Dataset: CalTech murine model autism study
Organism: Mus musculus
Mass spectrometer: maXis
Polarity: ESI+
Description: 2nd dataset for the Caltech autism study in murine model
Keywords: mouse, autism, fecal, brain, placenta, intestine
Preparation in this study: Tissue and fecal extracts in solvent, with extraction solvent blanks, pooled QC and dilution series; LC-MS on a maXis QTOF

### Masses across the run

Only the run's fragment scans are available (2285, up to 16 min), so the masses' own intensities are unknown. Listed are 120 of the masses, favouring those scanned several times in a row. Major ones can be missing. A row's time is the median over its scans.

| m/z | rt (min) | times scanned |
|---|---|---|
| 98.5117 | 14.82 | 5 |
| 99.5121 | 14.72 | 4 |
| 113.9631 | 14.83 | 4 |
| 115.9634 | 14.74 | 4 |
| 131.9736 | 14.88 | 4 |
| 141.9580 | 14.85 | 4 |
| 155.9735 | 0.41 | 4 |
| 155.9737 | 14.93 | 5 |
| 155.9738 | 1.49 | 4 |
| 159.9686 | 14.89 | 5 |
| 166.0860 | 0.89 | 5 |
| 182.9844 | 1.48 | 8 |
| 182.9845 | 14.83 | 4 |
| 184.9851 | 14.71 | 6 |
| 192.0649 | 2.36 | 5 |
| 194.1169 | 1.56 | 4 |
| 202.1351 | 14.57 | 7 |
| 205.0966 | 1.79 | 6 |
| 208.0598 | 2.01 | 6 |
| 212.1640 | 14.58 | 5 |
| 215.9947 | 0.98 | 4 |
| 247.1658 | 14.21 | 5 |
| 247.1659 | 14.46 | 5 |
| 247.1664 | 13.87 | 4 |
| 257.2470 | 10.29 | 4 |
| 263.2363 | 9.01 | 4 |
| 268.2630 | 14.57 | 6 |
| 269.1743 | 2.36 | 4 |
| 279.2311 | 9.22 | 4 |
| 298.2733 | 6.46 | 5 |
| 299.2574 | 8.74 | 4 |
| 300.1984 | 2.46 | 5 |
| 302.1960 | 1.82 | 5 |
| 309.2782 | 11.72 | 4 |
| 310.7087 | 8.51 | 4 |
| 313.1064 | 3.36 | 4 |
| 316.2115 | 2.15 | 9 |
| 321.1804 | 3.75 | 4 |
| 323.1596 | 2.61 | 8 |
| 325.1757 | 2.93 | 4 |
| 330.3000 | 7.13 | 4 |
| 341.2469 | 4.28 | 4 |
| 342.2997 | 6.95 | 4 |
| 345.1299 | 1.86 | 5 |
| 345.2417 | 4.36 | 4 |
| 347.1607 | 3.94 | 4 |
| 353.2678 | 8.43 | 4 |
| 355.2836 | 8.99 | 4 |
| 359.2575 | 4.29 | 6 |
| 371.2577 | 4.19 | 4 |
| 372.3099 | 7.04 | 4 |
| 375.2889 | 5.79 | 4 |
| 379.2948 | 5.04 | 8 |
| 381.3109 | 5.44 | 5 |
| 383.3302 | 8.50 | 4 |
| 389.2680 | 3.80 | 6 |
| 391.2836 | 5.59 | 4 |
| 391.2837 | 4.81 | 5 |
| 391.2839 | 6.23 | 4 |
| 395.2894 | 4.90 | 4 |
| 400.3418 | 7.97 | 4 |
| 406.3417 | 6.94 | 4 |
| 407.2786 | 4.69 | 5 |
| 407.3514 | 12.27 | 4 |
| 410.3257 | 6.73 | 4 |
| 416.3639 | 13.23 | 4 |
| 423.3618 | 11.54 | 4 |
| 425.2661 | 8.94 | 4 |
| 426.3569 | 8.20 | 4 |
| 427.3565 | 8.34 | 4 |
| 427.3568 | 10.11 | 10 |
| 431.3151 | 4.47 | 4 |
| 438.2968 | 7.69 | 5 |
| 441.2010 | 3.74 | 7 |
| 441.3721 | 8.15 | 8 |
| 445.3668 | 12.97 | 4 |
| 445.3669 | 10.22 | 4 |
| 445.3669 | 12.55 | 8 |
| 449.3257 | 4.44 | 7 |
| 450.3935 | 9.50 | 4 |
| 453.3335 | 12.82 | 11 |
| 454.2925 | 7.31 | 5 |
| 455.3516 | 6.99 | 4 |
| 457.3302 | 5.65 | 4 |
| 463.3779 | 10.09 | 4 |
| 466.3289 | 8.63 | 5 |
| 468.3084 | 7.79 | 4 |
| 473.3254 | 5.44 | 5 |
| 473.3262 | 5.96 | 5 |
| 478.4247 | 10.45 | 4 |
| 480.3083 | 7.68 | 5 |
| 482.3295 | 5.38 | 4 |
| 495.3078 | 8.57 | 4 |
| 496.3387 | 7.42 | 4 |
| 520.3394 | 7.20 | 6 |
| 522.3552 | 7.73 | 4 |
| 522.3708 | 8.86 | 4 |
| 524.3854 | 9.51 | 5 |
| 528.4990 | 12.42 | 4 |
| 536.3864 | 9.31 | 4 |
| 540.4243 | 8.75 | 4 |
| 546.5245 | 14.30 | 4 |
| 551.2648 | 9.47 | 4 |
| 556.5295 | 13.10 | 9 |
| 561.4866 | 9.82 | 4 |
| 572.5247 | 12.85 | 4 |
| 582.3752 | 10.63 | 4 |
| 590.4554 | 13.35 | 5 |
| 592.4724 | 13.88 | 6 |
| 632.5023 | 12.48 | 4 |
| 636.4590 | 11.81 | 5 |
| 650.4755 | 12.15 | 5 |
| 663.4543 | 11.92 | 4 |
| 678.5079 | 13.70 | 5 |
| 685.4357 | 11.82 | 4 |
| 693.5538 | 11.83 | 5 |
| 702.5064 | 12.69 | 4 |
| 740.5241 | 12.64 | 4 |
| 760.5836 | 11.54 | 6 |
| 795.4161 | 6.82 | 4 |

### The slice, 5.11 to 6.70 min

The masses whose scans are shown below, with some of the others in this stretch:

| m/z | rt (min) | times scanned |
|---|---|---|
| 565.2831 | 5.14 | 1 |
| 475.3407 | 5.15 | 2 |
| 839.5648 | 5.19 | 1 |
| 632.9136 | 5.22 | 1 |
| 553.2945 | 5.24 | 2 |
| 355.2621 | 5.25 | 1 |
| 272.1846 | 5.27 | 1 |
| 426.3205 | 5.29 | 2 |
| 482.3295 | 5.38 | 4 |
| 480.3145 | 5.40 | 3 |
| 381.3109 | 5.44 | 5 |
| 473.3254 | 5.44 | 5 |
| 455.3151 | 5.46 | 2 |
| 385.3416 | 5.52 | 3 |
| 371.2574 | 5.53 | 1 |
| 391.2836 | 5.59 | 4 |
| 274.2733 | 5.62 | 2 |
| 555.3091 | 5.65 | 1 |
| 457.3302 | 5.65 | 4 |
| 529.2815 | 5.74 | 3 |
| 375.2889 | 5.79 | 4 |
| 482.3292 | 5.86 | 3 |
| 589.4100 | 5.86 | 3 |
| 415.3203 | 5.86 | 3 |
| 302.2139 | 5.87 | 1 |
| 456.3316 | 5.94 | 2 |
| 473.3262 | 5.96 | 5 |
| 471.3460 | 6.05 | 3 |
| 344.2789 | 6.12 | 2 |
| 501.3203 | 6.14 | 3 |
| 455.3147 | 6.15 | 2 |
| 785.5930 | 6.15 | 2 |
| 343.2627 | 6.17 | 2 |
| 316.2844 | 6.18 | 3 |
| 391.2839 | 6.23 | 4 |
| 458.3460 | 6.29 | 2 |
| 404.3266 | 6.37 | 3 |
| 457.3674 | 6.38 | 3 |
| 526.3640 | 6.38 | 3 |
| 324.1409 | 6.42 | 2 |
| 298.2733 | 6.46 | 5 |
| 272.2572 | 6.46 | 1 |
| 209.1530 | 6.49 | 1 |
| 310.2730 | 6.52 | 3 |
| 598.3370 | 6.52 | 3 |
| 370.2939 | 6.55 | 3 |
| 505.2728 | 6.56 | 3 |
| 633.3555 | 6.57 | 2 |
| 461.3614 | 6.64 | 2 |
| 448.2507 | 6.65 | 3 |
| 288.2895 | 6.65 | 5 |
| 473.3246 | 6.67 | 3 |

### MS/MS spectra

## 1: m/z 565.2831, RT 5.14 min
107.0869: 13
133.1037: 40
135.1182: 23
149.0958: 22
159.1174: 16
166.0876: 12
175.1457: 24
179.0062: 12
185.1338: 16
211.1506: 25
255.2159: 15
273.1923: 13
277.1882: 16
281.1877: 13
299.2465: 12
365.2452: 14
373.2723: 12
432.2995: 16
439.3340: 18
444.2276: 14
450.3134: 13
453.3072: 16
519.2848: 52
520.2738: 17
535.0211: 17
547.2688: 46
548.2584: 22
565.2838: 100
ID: Fragments with one fitting formula: 149.0958 C10H13O+. No confident formula. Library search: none.

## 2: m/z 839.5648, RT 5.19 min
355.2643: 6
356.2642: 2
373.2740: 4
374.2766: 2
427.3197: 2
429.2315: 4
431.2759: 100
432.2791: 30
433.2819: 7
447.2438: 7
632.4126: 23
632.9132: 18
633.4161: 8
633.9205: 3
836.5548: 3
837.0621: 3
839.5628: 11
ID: Tentative composition C48H80NaO10+. This ion alone may not settle the call. (p = 0.58)

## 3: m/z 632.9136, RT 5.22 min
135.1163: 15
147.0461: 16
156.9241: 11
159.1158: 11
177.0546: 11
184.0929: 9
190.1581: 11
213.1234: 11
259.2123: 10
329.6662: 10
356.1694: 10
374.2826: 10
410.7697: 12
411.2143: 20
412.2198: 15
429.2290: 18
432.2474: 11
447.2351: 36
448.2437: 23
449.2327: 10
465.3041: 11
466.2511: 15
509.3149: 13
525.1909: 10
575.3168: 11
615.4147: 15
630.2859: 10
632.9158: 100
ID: Fragments with one fitting formula: 159.1158 C12H15+, 135.1163 C10H15+. No confident formula. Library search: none.

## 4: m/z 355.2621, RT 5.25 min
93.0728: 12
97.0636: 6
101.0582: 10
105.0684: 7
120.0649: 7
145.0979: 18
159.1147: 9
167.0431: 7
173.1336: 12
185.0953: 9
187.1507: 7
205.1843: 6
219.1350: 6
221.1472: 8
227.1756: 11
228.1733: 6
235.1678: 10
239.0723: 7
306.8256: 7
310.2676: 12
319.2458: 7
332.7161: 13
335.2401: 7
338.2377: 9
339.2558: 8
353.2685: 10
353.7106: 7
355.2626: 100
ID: Tentative composition C24H35O2+. May be an in-source fragment.

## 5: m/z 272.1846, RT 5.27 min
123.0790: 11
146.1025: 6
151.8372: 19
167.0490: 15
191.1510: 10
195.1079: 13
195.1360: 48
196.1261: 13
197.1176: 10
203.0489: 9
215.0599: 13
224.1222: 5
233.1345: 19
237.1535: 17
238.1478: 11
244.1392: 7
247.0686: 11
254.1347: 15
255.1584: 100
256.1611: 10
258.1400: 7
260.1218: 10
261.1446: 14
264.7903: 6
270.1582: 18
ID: Tentative composition C14H26NO4+.

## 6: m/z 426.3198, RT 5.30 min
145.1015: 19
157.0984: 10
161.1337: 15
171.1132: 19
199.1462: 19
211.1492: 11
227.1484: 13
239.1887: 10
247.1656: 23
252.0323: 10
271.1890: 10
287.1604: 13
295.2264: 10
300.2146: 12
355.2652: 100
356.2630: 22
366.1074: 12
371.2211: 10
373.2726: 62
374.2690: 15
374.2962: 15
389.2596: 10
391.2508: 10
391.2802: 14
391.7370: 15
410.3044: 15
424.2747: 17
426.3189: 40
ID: Composition C24H44NO5+; not identified further.

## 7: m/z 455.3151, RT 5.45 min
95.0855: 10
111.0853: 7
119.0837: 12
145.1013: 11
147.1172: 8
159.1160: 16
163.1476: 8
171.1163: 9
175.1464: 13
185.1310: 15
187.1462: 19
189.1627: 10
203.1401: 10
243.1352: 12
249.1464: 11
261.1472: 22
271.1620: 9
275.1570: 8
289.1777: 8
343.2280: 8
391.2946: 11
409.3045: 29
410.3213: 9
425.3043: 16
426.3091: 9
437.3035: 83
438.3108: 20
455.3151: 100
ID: Composition C29H43O4+; not identified further. (p = 1.00).
Peak assignments: 95.0855 C7H11+; 145.1013 C11H13+; 159.1160 C12H15+; 163.1476 C12H19+; 171.1163 C13H15+; 175.1464 C13H19+; 185.1310 C14H17+; 187.1462 C14H19+; 189.1627 C14H21+; 249.1464 C15H21O3+; 261.1472 C16H21O3+; 289.1777 C18H25O3+; 425.3043 C28H41O3+ (CH2O lost); 426.3091 C28H42O3+•; 437.3035 C29H41O3+ (H2O lost); 438.3108 C29H42O3+•; 455.3151 precursor

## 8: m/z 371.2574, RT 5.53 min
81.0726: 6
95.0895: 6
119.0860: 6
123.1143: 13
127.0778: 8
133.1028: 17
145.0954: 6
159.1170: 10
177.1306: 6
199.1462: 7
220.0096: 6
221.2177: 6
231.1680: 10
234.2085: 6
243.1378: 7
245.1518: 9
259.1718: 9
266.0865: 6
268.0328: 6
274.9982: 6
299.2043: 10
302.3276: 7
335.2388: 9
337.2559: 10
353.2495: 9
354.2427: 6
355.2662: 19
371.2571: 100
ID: Composition C24H35O3+; not identified further.

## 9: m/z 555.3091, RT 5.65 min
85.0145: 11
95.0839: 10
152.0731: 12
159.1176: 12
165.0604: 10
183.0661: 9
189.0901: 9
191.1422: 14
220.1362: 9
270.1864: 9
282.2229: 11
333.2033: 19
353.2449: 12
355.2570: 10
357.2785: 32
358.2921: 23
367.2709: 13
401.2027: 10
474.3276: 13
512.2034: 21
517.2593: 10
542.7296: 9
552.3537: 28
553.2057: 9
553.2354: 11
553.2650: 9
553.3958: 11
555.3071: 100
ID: Tentative composition C28H47N2O7S+. This ion alone may not settle the call.

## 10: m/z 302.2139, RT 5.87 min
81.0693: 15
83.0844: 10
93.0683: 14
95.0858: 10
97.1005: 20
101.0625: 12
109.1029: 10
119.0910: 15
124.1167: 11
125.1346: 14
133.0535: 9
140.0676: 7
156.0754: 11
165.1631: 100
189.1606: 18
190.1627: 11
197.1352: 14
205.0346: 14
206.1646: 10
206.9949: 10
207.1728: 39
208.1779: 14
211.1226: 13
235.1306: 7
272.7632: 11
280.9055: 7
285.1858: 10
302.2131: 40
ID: Tentative composition C16H32NO2S+. (p = 0.64).
Peak assignments: 81.0693 C6H9+; 83.0844 C6H11+; 95.0858 C7H11+; 97.1005 C7H13+; 165.1631 C12H21+; 197.1352 C12H21S+; 207.1728 C14H23O+; 285.1858 C16H29O2S+ (NH3 lost); 302.2131 precursor

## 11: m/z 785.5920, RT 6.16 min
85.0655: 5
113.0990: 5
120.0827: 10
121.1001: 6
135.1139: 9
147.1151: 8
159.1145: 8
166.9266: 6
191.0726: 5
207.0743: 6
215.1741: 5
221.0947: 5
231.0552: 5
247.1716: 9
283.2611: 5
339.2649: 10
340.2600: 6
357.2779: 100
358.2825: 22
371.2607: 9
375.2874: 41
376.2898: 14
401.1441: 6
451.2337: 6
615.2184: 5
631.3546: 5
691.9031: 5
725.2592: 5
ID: Composition C48H81O8+; not identified further. (p = 0.99).
Peak assignments: 121.1001 C9H13+; 147.1151 C11H15+; 221.0947 C16H13O+; 283.2611 C18H35O2+; 357.2779 C24H37O2+; 375.2874 C24H39O3+

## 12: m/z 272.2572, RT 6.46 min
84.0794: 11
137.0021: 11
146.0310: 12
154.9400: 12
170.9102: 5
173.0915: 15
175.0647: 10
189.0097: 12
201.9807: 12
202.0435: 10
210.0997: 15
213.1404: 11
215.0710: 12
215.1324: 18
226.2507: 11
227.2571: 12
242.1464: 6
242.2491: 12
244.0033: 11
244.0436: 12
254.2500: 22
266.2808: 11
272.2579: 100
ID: Composition C16H34NO2+; not identified further. A better scan would help confirm this. Much of the strong signal is not assigned to this ion.

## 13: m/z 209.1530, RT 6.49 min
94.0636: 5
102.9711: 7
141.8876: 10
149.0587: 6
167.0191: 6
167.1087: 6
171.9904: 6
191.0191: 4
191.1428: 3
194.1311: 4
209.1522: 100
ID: Likely formula C13H20O2 ([M+H]+, ion C13H21O2+).

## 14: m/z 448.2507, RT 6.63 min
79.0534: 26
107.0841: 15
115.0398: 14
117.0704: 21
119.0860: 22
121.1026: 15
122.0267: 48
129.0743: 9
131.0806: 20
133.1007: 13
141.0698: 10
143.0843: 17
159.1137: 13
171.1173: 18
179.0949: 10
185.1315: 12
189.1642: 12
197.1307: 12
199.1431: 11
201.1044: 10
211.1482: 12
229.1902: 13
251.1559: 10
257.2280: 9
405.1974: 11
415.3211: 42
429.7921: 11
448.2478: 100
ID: Tentative composition C25H38NO4S+.

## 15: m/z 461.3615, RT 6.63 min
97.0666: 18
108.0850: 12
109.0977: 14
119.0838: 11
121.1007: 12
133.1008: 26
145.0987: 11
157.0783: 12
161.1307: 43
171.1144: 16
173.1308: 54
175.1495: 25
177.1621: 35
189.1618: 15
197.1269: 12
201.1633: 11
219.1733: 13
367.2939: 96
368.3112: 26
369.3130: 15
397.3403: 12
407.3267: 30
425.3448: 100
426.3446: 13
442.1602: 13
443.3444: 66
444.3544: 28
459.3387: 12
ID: Tentative composition C29H49O4+.

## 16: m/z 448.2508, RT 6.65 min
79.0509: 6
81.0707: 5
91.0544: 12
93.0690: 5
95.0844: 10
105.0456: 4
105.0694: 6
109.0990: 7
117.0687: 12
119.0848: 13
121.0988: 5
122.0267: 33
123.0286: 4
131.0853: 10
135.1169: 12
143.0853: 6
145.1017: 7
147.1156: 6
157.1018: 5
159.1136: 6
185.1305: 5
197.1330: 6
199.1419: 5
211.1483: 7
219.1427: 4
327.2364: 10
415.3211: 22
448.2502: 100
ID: Fragments with one fitting formula: 147.1156 C11H15+, 143.0853 C11H11+, 131.0853 C10H11+, 119.0848 C9H11+, 117.0687 C9H9+, 105.0694 C8H9+, 95.0844 C7H11+, 93.0690 C7H9+. No confident formula. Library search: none.

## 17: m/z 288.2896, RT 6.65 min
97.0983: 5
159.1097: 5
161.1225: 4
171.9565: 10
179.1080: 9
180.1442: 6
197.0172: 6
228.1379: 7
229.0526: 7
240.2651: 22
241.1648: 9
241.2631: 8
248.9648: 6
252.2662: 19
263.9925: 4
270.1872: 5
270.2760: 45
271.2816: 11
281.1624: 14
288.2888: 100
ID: Composition C17H38NO2+; not identified further. A better scan would help confirm this.

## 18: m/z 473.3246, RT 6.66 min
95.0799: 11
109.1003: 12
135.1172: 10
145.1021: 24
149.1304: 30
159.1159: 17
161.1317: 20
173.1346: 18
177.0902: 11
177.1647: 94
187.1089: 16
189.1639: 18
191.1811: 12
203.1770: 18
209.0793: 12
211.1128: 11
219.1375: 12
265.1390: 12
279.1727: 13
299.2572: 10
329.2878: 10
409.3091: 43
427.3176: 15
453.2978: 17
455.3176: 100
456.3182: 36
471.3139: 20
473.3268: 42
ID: Tentative composition C29H45O5+.

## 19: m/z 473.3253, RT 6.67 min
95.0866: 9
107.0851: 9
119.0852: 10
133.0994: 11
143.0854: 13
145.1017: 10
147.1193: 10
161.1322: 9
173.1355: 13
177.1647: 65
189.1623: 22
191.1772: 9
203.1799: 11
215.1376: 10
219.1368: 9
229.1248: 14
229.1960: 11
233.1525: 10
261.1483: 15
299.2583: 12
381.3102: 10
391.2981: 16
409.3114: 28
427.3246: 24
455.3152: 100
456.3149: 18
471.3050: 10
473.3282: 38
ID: Composition C29H45O5+; not identified further. A better scan would help confirm this.

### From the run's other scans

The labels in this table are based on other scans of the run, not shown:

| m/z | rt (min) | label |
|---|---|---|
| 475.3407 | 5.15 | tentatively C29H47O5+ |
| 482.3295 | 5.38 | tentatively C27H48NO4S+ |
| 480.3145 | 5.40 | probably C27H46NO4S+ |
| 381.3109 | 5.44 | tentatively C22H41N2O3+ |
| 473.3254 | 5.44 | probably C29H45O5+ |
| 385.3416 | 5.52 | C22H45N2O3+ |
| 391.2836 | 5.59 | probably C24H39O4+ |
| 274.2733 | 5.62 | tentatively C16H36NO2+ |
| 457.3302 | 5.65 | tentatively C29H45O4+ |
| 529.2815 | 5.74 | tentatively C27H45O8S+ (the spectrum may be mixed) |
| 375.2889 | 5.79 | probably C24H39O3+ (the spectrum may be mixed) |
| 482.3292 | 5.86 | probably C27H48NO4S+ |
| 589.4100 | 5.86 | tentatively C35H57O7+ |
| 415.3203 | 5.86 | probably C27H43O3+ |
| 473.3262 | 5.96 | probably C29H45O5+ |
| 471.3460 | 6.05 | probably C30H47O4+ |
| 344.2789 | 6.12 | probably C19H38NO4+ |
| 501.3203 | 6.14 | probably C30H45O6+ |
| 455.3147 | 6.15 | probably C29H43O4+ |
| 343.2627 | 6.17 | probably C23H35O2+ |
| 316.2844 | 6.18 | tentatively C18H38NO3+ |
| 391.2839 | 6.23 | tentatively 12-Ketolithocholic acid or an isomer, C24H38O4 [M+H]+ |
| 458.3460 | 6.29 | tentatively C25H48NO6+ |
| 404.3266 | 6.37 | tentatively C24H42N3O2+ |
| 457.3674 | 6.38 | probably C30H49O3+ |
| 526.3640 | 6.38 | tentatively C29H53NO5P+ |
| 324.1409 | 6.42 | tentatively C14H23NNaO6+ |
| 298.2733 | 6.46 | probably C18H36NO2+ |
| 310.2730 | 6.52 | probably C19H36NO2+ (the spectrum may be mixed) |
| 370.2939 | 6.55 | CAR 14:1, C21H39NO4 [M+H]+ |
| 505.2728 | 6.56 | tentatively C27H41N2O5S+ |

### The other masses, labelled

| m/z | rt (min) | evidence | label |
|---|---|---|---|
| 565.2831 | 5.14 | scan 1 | unknown |
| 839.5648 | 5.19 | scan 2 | tentatively C48H80NaO10+ |
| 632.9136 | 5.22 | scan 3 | unknown |
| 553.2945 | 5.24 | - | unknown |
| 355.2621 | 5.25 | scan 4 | tentatively C24H35O2+ |
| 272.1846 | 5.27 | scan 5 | tentatively C14H26NO4+ |
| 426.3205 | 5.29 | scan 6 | probably C24H44NO5+ |
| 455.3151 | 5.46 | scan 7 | C29H43O4+ |
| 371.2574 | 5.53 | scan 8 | probably C24H35O3+ |
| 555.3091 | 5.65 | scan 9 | tentatively C28H47N2O7S+ |
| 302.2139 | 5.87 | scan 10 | tentatively C16H32NO2S+ |
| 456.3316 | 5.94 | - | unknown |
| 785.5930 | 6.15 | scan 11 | C48H81O8+ |
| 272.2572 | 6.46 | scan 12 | probably C16H34NO2+ (the spectrum may be mixed) |
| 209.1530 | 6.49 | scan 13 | probably C13H20O2 [M+H]+ |
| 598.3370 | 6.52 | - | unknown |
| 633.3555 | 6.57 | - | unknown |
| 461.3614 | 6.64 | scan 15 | tentatively C29H49O4+ |
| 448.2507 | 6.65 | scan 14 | tentatively C25H38NO4S+ |
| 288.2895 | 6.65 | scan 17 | probably C17H38NO2+ |
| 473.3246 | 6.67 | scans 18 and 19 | tentatively C29H45O5+ |